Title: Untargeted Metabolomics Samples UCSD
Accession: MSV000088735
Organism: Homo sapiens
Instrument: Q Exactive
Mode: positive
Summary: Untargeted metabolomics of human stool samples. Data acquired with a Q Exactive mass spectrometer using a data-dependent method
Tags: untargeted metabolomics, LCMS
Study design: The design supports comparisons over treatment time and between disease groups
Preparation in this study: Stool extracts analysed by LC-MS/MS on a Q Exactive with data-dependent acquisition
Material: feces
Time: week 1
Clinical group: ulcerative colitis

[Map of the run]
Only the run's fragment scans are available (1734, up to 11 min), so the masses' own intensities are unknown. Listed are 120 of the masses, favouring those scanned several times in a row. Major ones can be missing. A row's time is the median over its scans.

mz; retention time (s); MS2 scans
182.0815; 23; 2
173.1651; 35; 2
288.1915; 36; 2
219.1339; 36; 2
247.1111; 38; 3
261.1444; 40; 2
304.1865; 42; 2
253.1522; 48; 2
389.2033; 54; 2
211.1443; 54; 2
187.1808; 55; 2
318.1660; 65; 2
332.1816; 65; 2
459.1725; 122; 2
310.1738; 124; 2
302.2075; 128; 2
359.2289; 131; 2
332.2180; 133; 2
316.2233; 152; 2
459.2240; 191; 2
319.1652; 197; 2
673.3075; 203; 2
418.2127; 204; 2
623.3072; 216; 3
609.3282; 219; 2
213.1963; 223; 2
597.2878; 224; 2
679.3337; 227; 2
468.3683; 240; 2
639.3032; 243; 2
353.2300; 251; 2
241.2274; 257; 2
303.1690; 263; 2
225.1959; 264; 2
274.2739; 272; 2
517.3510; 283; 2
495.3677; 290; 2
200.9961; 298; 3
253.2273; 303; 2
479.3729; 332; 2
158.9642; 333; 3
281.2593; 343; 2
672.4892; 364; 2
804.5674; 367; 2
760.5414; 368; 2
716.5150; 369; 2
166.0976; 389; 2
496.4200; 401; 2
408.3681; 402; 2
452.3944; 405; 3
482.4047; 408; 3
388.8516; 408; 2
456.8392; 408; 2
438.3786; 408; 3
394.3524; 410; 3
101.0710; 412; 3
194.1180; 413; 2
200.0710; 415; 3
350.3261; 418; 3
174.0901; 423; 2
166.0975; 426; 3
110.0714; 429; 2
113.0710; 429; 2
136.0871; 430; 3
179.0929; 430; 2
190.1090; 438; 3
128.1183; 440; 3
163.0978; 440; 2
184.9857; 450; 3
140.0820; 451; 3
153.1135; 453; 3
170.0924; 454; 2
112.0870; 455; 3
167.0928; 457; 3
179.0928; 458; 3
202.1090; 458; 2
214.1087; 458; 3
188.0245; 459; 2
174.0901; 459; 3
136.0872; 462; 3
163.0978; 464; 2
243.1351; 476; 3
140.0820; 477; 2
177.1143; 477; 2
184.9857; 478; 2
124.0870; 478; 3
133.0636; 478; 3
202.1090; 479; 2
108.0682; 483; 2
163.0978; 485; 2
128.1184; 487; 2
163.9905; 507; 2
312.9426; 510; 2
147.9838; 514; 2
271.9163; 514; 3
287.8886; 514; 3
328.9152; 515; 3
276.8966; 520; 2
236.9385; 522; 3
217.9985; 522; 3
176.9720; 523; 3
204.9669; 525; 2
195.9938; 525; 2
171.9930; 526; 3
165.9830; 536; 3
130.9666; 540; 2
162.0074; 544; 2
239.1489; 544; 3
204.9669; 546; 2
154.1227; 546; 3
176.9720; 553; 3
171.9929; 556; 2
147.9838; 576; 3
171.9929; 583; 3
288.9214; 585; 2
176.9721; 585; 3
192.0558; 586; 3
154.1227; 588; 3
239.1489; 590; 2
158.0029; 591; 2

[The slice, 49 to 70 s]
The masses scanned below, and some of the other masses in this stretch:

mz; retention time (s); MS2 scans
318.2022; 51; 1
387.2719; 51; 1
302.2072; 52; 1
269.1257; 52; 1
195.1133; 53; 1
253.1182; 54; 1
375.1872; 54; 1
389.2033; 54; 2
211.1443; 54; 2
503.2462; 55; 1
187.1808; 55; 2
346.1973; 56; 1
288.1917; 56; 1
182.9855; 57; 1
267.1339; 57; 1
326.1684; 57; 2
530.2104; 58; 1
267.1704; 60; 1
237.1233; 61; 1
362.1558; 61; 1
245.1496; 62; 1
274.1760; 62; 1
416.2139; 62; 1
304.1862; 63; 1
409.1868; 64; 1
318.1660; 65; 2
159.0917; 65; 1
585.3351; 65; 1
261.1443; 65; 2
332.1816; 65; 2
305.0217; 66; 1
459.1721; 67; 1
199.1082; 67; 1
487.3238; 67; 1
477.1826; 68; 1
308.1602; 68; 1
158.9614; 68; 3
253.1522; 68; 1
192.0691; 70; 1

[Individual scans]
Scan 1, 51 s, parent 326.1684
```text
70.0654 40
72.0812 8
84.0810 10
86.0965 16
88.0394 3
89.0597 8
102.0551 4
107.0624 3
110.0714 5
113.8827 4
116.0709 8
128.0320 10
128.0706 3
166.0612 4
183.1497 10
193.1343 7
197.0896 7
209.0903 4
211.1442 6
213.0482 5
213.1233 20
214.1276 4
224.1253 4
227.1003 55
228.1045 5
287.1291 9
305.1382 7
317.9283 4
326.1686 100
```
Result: Fragment formulas: 227.1003 C8H16N2NaO4+, 70.0654 C4H8N+. C13H25N3NaO5+; most likely C13H25N3O5 as [M+Na]+. No structure assigned.
Candidates for C13H25N3O5 [M+Na]+, with the chance of each:
- Ser-Val-Val, CC(C)C(NC(=O)C(NC(=O)C(N)CO)C(C)C)C(=O)O: 31%
- Val-Ser-Val, CC(C)C(N)C(=O)NC(CO)C(=O)NC(C(=O)O)C(C)C: 4%
- not listed: 65%

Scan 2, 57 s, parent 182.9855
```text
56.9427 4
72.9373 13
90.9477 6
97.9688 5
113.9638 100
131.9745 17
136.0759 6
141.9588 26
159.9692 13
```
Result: Likely inorganic or metal-containing ion.

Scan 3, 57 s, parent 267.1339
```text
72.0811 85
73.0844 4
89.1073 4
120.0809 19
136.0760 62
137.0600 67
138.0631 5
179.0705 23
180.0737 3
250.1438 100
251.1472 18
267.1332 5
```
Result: Fragments: 179.0705 C10H11O3+, 137.0600 C8H9O2+, 136.0760 C8H10NO+, 72.0811 C4H10N+. Tentative composition C13H19N2O4+.

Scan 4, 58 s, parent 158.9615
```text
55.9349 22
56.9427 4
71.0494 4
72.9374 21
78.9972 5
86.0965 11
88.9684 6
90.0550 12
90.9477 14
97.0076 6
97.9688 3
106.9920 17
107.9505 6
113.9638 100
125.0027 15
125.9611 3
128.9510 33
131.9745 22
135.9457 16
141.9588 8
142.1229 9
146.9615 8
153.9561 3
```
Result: Likely salt cluster ion.

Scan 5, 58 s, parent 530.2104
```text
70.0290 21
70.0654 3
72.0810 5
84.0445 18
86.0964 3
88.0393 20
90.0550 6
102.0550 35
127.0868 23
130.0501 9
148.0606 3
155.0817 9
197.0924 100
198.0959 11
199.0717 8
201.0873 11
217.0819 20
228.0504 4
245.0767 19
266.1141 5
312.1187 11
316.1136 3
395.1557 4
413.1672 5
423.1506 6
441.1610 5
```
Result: Small ions: 127.0868 C6H11N2O+, 102.0550 C4H8NO2+, 88.0393 C3H6NO2+, 84.0445 C4H6NO+, 70.0290 C3H4NO+. Commonly read as 84.0445 (glutamate or glutamine fragment), though other structures fit.

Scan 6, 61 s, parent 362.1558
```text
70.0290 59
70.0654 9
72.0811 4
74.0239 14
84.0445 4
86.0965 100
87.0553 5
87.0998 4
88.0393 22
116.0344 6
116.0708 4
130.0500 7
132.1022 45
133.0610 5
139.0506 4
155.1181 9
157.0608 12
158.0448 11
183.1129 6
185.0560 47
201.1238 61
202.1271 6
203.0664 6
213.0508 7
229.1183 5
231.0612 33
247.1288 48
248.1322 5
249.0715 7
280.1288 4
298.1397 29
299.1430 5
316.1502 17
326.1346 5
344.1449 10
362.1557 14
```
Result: Assigned product ions: 201.1238 C9H17N2O3+, 86.0965 C5H12N+, 70.0290 C3H4NO+. C14H24N3O8+; most likely C14H23N3O8 as [M+H]+. No structure assigned.
Candidates for C14H23N3O8 [M+H]+, with the chance of each:
- Asp-Asp-Ile, CCC(C)C(NC(=O)C(CC(=O)O)NC(=O)C(N)CC(=O)O)C(=O)O: 12%
- Asp-Asp-Leu, CC(C)CC(NC(=O)C(CC(=O)O)NC(=O)C(N)CC(=O)O)C(=O)O: 11%
- not listed: 77%

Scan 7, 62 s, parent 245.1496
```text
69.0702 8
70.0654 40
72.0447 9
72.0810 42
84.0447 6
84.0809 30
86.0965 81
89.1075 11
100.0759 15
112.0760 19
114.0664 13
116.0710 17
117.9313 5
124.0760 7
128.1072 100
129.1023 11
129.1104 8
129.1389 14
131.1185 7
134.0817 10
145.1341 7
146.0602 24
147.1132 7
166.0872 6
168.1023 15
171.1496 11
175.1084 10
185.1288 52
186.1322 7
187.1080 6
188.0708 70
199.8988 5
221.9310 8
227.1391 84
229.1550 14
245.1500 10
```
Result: Peaks explained: 227.1391 C11H19N2O3+, 128.1072 C7H14NO+. C11H21N2O4+; most likely C11H20N2O4 as [M+H]+. No structure assigned.
Candidates for C11H20N2O4 [M+H]+, with the chance of each:
- CC(=O)NCCCCCNC(=O)CCC(=O)O (in silico): 20%
- not listed: 80%

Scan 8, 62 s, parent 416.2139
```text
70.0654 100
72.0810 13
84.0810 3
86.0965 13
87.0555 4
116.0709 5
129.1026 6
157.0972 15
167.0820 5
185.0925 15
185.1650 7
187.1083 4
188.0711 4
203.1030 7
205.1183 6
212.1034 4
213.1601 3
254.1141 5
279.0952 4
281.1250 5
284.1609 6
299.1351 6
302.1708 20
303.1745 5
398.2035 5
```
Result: Assigned product ions: 302.1708 C13H24N3O5+, 185.0925 C8H13N2O3+, 70.0654 C4H8N+. C17H30N5O7+; most likely C17H29N5O7 as [M+H]+. No structure assigned. Class: Polypeptides.

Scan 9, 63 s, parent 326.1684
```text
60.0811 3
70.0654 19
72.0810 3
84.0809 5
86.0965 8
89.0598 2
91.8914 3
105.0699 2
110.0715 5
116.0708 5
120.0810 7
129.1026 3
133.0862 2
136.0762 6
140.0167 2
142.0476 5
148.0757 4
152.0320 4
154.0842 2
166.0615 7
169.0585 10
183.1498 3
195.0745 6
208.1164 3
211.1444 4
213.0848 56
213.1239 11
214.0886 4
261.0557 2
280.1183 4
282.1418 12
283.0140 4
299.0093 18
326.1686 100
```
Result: Peaks explained: 282.1418 C11H21N3NaO4+, 213.1239 C10H17N2O3+, 213.0848 C7H14N2NaO4+, 169.0585 C5H10N2NaO3+, 86.0965 C5H12N+, 70.0654 C4H8N+. C13H25N3NaO5+; most likely C13H25N3O5 as [M+Na]+. No structure assigned.

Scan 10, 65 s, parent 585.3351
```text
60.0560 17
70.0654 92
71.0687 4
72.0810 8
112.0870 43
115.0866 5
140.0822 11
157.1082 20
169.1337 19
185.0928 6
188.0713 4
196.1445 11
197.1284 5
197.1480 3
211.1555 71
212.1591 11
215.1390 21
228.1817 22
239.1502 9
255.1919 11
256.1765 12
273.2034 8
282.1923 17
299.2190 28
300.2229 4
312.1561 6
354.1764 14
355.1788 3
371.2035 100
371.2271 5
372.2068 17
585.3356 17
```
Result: Fragments: 371.2035 C15H27N6O5+, 299.2190 C13H27N6O2+, 228.1817 C10H22N5O+, 211.1555 C10H19N4O+, 112.0870 C5H10N3+, 70.0654 C4H8N+. C25H45N8O8+; most likely C25H44N8O8 as [M+H]+. No structure assigned. Class: Polypeptides.
Candidates for C25H44N8O8 [M+H]+, with the chance of each:
- CC(C)C(NC(=O)C1CCCN1C(=O)C(CC(=O)O)NC(=O)C(NC(=O)C(N)CCCNC(=N)N)C(C)C)C(=O)O (in silico): 16%
- not listed: 84%

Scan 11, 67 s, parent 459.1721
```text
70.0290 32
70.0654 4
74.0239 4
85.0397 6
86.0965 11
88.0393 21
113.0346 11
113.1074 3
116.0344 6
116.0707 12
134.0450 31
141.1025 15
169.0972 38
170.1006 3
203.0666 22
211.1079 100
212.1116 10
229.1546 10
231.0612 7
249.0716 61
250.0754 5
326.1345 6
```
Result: Composition C18H27N4O10+; not identified further. This ion alone may not settle the call.

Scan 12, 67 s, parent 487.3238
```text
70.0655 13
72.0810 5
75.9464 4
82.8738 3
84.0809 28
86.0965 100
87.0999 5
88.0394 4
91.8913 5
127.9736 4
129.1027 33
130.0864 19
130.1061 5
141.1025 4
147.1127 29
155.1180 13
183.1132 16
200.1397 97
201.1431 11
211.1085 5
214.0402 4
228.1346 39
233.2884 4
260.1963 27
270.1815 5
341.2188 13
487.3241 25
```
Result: Assigned product ions: 228.1346 C10H18N3O3+, 200.1397 C9H18N3O2+, 147.1127 C6H15N2O2+, 129.1027 C6H13N2O+, 86.0965 C5H12N+, 84.0809 C5H10N+. C22H43N6O6+; most likely C22H42N6O6 as [M+H]+. No structure assigned. Class: Polypeptides.

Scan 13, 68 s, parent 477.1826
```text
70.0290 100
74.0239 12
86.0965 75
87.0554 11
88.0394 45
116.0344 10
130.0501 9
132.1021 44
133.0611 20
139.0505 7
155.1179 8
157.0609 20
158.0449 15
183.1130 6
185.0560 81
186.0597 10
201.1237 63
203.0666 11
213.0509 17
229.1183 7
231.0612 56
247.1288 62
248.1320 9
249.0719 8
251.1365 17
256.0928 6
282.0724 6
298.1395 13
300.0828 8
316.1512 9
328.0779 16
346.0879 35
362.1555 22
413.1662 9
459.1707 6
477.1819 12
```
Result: Fragments: 185.0560 C7H9N2O4+, 70.0290 C3H4NO+. C18H29N4O11+; most likely C18H28N4O11 as [M+H]+. No structure assigned.
Candidates for C18H28N4O11 [M+H]+, with the chance of each:
- CC(C)CC(NC(=O)C(CC(=O)O)NC(=O)C(CC(=O)O)NC(=O)C(N)CC(=O)O)C(=O)O (in silico): 5%
- CCC(C)C(NC(=O)C(CC(=O)O)NC(=O)C(CC(=O)O)NC(=O)C(N)CC(=O)O)C(=O)O (in silico): 5%
- not listed: 90%

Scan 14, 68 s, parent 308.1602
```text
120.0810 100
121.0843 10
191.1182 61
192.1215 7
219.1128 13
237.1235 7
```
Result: Assigned ions: 237.1235 C12H17N2O3+, 219.1128 C12H15N2O2+, 191.1182 C11H15N2O+, 120.0810 C8H10N+. C15H22N3O4+; most likely C15H21N3O4 as [M+H]+. No structure assigned. Class: Polypeptides.
Candidates for C15H21N3O4 [M+H]+, with the chance of each:
- Phe-Ala-Ala, CC(NC(=O)C(C)NC(=O)C(N)Cc1ccccc1)C(=O)O: 45%
- H-Ala-Phe-Ala-OH, CC(N)C(=O)NC(Cc1ccccc1)C(=O)NC(C)C(=O)O: 4%
- not listed: 51%

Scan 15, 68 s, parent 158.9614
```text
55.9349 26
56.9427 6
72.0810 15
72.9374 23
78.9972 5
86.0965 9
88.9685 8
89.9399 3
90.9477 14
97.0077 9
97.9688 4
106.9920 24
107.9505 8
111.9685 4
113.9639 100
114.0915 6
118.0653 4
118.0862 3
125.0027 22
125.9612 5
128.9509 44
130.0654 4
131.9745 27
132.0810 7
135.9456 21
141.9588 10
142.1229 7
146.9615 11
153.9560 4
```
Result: Likely salt cluster ion.

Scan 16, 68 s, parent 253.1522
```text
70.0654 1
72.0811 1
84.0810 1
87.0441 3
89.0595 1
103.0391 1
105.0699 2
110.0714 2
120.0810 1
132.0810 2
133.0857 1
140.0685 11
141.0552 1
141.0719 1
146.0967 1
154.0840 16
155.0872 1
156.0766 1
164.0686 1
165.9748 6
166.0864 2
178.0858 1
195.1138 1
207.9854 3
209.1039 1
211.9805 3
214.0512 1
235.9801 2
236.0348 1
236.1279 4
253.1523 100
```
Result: Peaks explained: 154.0840 C6H13NNaO2+, 140.0685 C5H11NNaO2+, 132.0810 C9H10N+, 87.0441 C4H7O2+. C11H22N2NaO3+; most likely C11H22N2O3 as [M+Na]+. No structure assigned. Class: Carboxylic acids and derivatives.
Candidates for C11H22N2O3 [M+Na]+, with the chance of each:
- Valylleucine, CC(C)CC(NC(=O)C(N)C(C)C)C(=O)O: 7%
- Leucylvaline, CC(C)CC(N)C(=O)NC(C(=O)O)C(C)C: 6%
- not listed: 87%

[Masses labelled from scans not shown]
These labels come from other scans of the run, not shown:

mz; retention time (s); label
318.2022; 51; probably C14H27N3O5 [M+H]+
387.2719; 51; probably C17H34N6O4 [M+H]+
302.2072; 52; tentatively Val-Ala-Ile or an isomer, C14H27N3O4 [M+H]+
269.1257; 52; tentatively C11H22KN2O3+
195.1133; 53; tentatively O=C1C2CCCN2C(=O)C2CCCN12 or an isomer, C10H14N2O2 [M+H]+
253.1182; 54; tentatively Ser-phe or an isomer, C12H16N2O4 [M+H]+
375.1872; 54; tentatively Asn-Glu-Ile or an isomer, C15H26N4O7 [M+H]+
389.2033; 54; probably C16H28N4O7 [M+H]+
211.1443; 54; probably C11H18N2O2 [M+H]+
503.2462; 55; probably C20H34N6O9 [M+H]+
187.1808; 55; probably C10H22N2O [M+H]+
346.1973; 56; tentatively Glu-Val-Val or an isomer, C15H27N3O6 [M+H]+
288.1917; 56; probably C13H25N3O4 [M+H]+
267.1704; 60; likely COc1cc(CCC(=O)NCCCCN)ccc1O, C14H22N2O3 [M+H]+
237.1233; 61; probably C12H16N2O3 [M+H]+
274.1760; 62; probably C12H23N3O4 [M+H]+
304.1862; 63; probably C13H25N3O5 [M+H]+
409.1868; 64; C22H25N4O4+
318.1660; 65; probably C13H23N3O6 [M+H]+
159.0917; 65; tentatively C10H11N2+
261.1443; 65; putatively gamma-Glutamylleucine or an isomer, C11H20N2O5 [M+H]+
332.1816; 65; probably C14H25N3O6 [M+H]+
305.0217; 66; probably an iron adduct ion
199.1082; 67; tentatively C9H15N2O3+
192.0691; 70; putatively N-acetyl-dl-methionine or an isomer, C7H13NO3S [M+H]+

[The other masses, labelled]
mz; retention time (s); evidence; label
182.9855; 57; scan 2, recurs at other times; probably an inorganic or metal-containing ion (perhaps background, or a peak's tail)
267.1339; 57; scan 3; tentatively C13H19N2O4+
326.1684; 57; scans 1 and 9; probably C13H25N3O5 [M+Na]+
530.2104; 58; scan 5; unlabelled
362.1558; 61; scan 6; probably C14H23N3O8 [M+H]+
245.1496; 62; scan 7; probably C11H20N2O4 [M+H]+
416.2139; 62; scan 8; probably C17H29N5O7 [M+H]+
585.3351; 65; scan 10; probably C25H44N8O8 [M+H]+
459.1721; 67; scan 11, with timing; probably [M+H-H2O]+ of the molecule that gives 477.1826 (C18H28N4O11)
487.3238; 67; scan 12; probably C22H42N6O6 [M+H]+
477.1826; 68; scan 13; probably C18H28N4O11 [M+H]+
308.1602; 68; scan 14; probably C15H21N3O4 [M+H]+
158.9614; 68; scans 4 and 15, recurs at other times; probably a salt cluster ion (perhaps background, or a peak's tail)
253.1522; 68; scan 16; probably C11H22N2O3 [M+Na]+

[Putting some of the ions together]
- At 68 s, 2 masses probably come from one molecule, C18H28N4O11: 477.1826 [M+H]+ and 459.1721 [M+H-H2O]+.